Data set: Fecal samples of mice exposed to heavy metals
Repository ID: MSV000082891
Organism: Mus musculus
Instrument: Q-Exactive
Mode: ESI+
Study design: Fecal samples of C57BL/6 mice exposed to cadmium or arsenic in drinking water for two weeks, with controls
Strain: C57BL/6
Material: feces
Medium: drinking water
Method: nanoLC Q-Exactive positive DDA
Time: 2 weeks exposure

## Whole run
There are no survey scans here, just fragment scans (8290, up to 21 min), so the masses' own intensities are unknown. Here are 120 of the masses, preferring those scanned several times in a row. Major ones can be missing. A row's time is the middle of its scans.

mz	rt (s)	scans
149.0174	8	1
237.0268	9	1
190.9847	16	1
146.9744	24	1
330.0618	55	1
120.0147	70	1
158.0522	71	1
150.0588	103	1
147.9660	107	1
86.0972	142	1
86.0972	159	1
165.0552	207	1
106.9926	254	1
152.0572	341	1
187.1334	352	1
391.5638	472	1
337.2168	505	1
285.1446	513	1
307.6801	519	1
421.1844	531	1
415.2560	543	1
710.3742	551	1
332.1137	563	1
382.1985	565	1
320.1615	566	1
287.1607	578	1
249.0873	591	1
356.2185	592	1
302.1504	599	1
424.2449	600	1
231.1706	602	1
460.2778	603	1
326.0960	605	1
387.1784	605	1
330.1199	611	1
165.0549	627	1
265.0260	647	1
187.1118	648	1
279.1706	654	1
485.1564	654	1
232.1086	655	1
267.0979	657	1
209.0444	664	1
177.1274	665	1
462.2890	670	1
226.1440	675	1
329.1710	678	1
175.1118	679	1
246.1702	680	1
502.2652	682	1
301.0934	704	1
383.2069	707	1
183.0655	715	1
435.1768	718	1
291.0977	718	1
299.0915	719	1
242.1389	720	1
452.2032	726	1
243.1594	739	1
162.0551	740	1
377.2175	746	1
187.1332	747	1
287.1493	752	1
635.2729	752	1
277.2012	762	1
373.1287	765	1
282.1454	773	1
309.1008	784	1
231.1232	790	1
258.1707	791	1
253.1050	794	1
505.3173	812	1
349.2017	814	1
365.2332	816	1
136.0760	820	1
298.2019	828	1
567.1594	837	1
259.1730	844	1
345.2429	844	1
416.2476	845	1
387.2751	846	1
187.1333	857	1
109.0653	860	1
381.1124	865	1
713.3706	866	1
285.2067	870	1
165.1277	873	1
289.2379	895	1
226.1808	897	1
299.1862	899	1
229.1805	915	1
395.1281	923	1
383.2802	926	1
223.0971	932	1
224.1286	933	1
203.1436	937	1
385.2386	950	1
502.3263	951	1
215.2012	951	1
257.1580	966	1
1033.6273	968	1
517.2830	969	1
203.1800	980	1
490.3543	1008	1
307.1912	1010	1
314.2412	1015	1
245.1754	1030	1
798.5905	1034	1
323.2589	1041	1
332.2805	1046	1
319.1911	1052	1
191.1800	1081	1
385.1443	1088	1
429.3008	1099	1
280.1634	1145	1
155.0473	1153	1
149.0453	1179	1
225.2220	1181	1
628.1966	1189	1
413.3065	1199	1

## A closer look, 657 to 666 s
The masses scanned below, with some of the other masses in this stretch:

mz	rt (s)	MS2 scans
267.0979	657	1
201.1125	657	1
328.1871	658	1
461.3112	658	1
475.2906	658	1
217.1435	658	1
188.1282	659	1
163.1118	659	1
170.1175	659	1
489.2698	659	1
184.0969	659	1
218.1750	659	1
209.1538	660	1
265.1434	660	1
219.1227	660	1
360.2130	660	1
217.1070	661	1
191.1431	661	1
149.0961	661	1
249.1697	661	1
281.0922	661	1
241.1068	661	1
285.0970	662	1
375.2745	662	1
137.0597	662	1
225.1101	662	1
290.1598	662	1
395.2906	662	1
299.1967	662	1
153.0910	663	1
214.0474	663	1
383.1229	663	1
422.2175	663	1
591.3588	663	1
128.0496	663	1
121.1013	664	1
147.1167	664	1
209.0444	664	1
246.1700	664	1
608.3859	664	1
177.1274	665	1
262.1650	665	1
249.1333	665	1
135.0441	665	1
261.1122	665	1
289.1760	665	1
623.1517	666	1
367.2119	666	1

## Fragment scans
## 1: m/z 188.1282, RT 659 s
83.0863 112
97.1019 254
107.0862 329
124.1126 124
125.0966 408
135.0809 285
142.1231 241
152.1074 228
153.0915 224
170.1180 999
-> [M+H]+ of C9H17NO3; best candidate, uncertain: 9-amino-9-oxononanoic acid, NC(=O)CCCCCCCC(=O)O. Estimated probability 0.53. Likely class: Fatty Acyls.
Candidates for C9H17NO3 [M+H]+, with the chance of each:
  9-amino-9-oxononanoic acid, NC(=O)CCCCCCCC(=O)O: 53%
  8-amino-7-oxononanoic acid, CC(N)C(=O)CCCCCC(=O)O: 7%
  8-amino-2-methyl-8-oxooctanoic acid, CC(CCCCCC(N)=O)C(=O)O: 5%
  something else: 35%

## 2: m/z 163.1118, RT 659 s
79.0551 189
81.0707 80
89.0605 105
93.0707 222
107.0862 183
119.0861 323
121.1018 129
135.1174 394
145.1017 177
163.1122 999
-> Ion formula C11H15O+; adduct and structure open. Estimated probability 1.00.

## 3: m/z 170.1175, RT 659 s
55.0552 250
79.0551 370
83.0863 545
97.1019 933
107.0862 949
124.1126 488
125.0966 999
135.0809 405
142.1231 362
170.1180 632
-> Comes out with scan 1, and the two masses fit one molecule, C9H17NO3, as [M+H]+ there and [M+H-H2O]+ here. The ion is then C9H16NO2+.

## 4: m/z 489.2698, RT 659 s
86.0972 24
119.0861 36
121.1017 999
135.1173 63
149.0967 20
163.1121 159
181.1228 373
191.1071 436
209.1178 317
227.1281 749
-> Tentative composition C24H41O10+. Estimated probability 0.83.

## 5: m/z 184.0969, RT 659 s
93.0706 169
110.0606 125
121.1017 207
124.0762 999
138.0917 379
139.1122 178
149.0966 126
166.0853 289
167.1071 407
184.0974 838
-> Ion formula C9H14NO3+; adduct and structure open. This scan alone may not settle the call. Estimated probability 0.90.

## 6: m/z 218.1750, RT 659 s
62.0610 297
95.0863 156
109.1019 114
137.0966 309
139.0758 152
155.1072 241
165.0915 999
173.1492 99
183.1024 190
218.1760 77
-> C11H24NO3+; most likely C11H23NO3 as [M+H]+. No structure assigned. Much of the strong signal is not assigned to this ion.

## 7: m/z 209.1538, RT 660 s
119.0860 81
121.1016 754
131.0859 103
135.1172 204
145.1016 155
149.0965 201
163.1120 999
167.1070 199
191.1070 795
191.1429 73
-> Fragments: 167.1070 C10H15O2+, 163.1120 C11H15O+, 149.0965 C10H13O+, 145.1016 C11H13+, 135.1172 C10H15+, 121.1016 C9H13+. Ion formula C13H21O2+; adduct and structure open. Estimated probability 1.00.

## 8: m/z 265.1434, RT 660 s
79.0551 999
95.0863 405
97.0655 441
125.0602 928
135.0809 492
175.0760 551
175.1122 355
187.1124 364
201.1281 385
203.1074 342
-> Assigned ions: 175.0760 C11H11O2+, 135.0809 C9H11O+, 125.0602 C7H9O2+, 79.0551 C6H7+. Ion formula C15H21O4+; adduct and structure open. Estimated probability 1.00.

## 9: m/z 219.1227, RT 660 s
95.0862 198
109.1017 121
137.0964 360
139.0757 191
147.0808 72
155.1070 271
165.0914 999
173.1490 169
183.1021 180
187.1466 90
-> C10H19O5+; most likely C10H18O5 as [M+H]+. No structure assigned. Estimated probability 0.97.

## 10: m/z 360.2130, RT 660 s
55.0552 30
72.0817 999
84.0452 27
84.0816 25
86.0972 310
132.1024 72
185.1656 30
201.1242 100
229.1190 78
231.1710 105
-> Peaks explained: 86.0972 C5H12N+, 72.0817 C4H10N+. C16H30N3O6+; most likely C16H29N3O6 as [M+H]+. No structure assigned. Estimated probability 0.99. Likely class: Carboxylic acids and derivatives.

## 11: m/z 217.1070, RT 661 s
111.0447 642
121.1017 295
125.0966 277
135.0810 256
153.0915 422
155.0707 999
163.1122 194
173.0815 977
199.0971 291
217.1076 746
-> Assigned ions: 199.0971 C9H12N4Na+, 173.0815 C7H10N4Na+. Tentative composition C9H14N4NaO+. Estimated probability 0.87.

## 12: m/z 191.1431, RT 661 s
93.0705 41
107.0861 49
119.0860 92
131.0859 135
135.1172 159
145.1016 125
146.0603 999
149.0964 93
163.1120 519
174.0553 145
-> Tentative composition C13H19O+. Much of the strong signal is not assigned to this ion.

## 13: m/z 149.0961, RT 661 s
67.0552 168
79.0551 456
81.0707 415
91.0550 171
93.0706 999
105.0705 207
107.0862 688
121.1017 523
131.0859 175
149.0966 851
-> Ion formula C10H13O+; adduct and structure open. Estimated probability 1.00.

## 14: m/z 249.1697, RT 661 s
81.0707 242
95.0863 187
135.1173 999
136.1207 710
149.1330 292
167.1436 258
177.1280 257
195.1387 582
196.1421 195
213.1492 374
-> C12H25O5+; most likely C12H24O5 as [M+H]+. No structure assigned. Estimated probability 0.81.

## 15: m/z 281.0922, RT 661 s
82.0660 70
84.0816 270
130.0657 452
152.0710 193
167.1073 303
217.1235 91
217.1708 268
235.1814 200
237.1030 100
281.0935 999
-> Neutral losses: CO2 to 237.1030. Small ions: 130.0657 C9H8N+, 84.0816 C5H10N+, 82.0660 C5H8N+. Commonly read as 130.0657 (indole methylene), 84.0816 (lysine or pipecolate immonium), though other structures fit.

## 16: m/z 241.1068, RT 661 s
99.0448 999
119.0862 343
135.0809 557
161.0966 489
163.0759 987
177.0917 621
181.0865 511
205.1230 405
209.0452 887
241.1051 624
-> Neutral losses: C2H4O2 to 181.0865, CH2O2 + H2O to 177.0917. Small ions: 119.0862 C9H11+, 99.0448 C5H7O2+.

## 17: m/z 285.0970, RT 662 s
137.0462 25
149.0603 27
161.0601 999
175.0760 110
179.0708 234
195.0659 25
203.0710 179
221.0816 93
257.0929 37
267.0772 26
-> Ion formula C13H17O7+; adduct and structure open. Estimated probability 0.96.

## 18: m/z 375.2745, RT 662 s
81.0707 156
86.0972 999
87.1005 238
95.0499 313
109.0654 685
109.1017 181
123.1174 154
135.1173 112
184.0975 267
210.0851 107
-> Small ions: 109.1017 C8H13+, 109.0654 C7H9O+, 95.0499 C6H7O+, 86.0972 C5H12N+, 81.0707 C6H9+. Commonly read as 86.0972 (leucine or isoleucine immonium), though other structures fit.

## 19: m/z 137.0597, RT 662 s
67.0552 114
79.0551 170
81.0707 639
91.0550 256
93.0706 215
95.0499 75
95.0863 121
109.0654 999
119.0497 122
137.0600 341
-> C8H9O2+; most likely C8H8O2 as [M+H]+. No structure assigned. Estimated probability 0.79.
Candidates for C8H8O2 [M+H]+, with the chance of each:
  Phenylacetic acid, O=C(O)Cc1ccccc1: 8%
  4-Hydroxyphenylacetaldehyde, O=CCc1ccc(O)cc1: 4%
  something else: 88%

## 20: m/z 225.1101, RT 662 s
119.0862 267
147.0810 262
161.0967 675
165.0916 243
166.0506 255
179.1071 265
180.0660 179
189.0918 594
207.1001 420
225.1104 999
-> Assigned product ions: 207.1001 C10H16NaO3+, 165.0916 C10H13O2+, 147.0810 C10H11O+, 119.0862 C9H11+. C10H18NaO4+; most likely C10H18O4 as [M+Na]+. No structure assigned.

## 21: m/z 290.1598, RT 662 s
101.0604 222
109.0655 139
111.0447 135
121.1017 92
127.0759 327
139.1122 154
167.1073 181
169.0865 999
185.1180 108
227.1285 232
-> C13H24NO6+; most likely C13H20O6 as [M+NH4]+. No structure assigned. Estimated probability 0.88.

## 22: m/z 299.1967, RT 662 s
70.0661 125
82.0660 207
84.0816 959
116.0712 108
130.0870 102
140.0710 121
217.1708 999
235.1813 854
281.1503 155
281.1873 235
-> Ranked ion formulas (unconfirmed): C15H27N2O4+, score 0.88. The first would be C15H26N2O4 as [M+H]+. Assuming C15H27N2O4+: fragment formulas: 281.1873 C15H25N2O3+, 235.1813 C14H23N2O+, 217.1708 C14H21N2+, 84.0816 C5H10N+, 82.0660 C5H8N+, 70.0661 C4H8N+. Neutral losses: H2O to 281.1873, CH2O2 + H2O to 235.1813.

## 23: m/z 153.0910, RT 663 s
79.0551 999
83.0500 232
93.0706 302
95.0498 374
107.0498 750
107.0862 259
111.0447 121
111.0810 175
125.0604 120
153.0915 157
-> Ion formula C9H13O2+; adduct and structure open. Estimated probability 1.00.

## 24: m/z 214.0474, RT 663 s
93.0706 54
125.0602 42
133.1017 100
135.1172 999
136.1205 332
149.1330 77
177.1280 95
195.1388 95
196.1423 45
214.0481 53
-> Ion formula C10H9NNaO3+; adduct and structure open. This ion alone may not settle the call. Much of the strong signal is not assigned to this ion.

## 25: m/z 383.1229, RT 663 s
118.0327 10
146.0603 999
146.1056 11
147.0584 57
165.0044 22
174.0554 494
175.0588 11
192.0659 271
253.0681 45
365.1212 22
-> Fragment formulas: 192.0659 C10H10NO3+, 174.0554 C10H8NO2+, 146.0603 C9H8NO+. Ion formula C20H19N2O6+; adduct and structure open. Estimated probability 0.94. Likely class: Indoles and derivatives.

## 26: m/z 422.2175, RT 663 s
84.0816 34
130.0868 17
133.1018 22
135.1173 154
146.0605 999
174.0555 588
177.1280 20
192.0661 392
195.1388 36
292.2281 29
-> Ranked ion formulas (unconfirmed): C22H32NO7+, score 0.71. Small ions: 135.1173 C10H15+.

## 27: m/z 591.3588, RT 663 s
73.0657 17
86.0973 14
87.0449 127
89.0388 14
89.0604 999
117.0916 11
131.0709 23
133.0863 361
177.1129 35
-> [M+H]+ of C26H54O14. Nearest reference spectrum HO-PEG13-OH, OCCOCCOCCOCCOCCOCCOCCOCCOCCOCCOCCOCCOCCO; the fit is partial, so an isomer is as likely.

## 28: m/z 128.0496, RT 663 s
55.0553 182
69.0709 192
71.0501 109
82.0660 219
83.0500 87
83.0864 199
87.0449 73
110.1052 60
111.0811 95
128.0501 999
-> Tentative composition C9H6N+. This spectrum alone may not be enough to confirm it.

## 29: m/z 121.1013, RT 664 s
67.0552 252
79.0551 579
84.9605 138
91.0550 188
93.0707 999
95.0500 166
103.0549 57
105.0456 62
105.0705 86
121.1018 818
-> Ion formula C9H13+; adduct and structure open. Estimated probability 1.00.

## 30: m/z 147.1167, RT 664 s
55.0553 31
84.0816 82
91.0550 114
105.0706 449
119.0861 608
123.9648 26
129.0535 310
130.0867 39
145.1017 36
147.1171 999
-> Neutral losses: C2H4 to 119.0861, C3H6 to 105.0706, C4H8 to 91.0550. Small ions: 145.1017 C11H13+, 119.0861 C9H11+, 105.0706 C8H9+, 91.0550 C7H7+, 55.0553 C4H7+. Commonly read as 91.0550 (benzyl or tropylium), though other structures fit.

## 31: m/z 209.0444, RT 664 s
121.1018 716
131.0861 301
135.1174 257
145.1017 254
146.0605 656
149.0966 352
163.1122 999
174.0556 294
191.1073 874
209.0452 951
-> Tentative composition C10H9O5+. This ion alone may not settle the call. Much of the strong signal is not assigned to this ion.

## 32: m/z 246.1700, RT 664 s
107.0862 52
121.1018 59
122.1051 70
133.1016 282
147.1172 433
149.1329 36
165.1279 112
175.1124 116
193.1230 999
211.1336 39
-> C12H24NO4+; most likely C12H20O4 as [M+NH4]+. No structure assigned. Estimated probability 0.98.

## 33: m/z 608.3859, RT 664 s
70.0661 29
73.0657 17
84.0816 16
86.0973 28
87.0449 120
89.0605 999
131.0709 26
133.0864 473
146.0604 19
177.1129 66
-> Comes out with scan 27, and together they fit one molecule, C26H54O14, as [M+H]+ there and [M+NH4]+ here. Tentative: HO-PEG13-OH (C26H54O14, [M+NH4]+), OCCOCCOCCOCCOCCOCCOCCOCCOCCOCCOCCOCCOCCO, or a close isomer.

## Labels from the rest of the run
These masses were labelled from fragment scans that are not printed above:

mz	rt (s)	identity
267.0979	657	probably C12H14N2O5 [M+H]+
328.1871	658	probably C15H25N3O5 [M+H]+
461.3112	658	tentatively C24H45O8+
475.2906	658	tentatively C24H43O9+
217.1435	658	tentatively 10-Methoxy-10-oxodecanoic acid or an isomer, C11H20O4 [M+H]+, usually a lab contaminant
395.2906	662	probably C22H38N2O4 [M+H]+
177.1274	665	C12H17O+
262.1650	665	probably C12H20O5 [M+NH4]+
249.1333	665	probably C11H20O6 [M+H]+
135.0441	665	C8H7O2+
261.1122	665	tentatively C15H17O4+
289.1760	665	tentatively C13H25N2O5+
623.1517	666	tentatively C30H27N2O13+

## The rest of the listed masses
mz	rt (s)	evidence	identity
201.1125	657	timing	probably [M+H-H2O]+ of the molecule that gives 219.1227 (C10H18O5)
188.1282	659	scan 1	tentatively 9-amino-9-oxononanoic acid, C9H17NO3 [M+H]+
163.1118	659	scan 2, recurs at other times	C11H15O+ (perhaps background, or a peak's tail)
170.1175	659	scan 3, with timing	probably [M+H-H2O]+ of the molecule that gives 188.1282 (tentatively 9-amino-9-oxononanoic acid)
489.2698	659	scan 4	tentatively C24H41O10+
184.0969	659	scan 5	probably C9H14NO3+
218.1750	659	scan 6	probably C11H23NO3 [M+H]+ (the spectrum may be mixed)
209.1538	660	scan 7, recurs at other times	C13H21O2+ (perhaps background, or a peak's tail)
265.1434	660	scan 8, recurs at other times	C15H21O4+ (perhaps background, or a peak's tail)
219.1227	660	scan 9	probably C10H18O5 [M+H]+
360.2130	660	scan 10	probably C16H29N3O6 [M+H]+
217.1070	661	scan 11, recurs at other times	tentatively C9H14N4NaO+ (perhaps background, or a peak's tail)
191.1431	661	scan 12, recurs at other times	tentatively C13H19O+ (the spectrum may be mixed) (perhaps background, or a peak's tail)
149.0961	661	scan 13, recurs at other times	C10H13O+ (perhaps background, or a peak's tail)
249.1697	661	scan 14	probably C12H24O5 [M+H]+
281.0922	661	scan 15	unassigned
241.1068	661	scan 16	unassigned
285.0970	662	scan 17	C13H17O7+
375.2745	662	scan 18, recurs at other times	unassigned (perhaps background, or a peak's tail)
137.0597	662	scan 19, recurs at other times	probably C8H8O2 [M+H]+ (perhaps background, or a peak's tail)
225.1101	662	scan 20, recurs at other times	probably C10H18O4 [M+Na]+ (perhaps background, or a peak's tail)
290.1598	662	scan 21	probably C13H20O6 [M+NH4]+
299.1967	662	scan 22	unassigned
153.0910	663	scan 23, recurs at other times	C9H13O2+ (perhaps background, or a peak's tail)
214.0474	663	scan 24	probably C10H9NNaO3+ (the spectrum may be mixed)
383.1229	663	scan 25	C20H19N2O6+
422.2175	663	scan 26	unassigned
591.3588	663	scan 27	tentatively HO-PEG13-OH or an isomer, C26H54O14 [M+H]+, usually a lab contaminant
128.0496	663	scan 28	tentatively C9H6N+
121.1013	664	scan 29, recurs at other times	C9H13+ (perhaps background, or a peak's tail)
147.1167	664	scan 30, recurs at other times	unassigned (perhaps background, or a peak's tail)
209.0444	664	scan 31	tentatively C10H9O5+ (the spectrum may be mixed)
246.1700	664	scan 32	probably C12H20O4 [M+NH4]+
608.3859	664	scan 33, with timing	probably [M+NH4]+ of the molecule that gives 591.3588 (tentatively HO-PEG13-OH or an isomer), usually a lab contaminant
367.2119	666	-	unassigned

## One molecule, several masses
- At 659 s, 2 masses probably come from one molecule, tentatively 9-amino-9-oxononanoic acid (C9H17NO3): 188.1282 [M+H]+ and 170.1175 [M+H-H2O]+.
- At 660 s, 2 masses probably come from one molecule, C10H18O5: 219.1227 [M+H]+ and 201.1125 [M+H-H2O]+.
- At 663 s, 2 masses probably come from one molecule, tentatively HO-PEG13-OH or an isomer (C26H54O14), usually a lab contaminant: 591.3588 [M+H]+ and 608.3859 [M+NH4]+.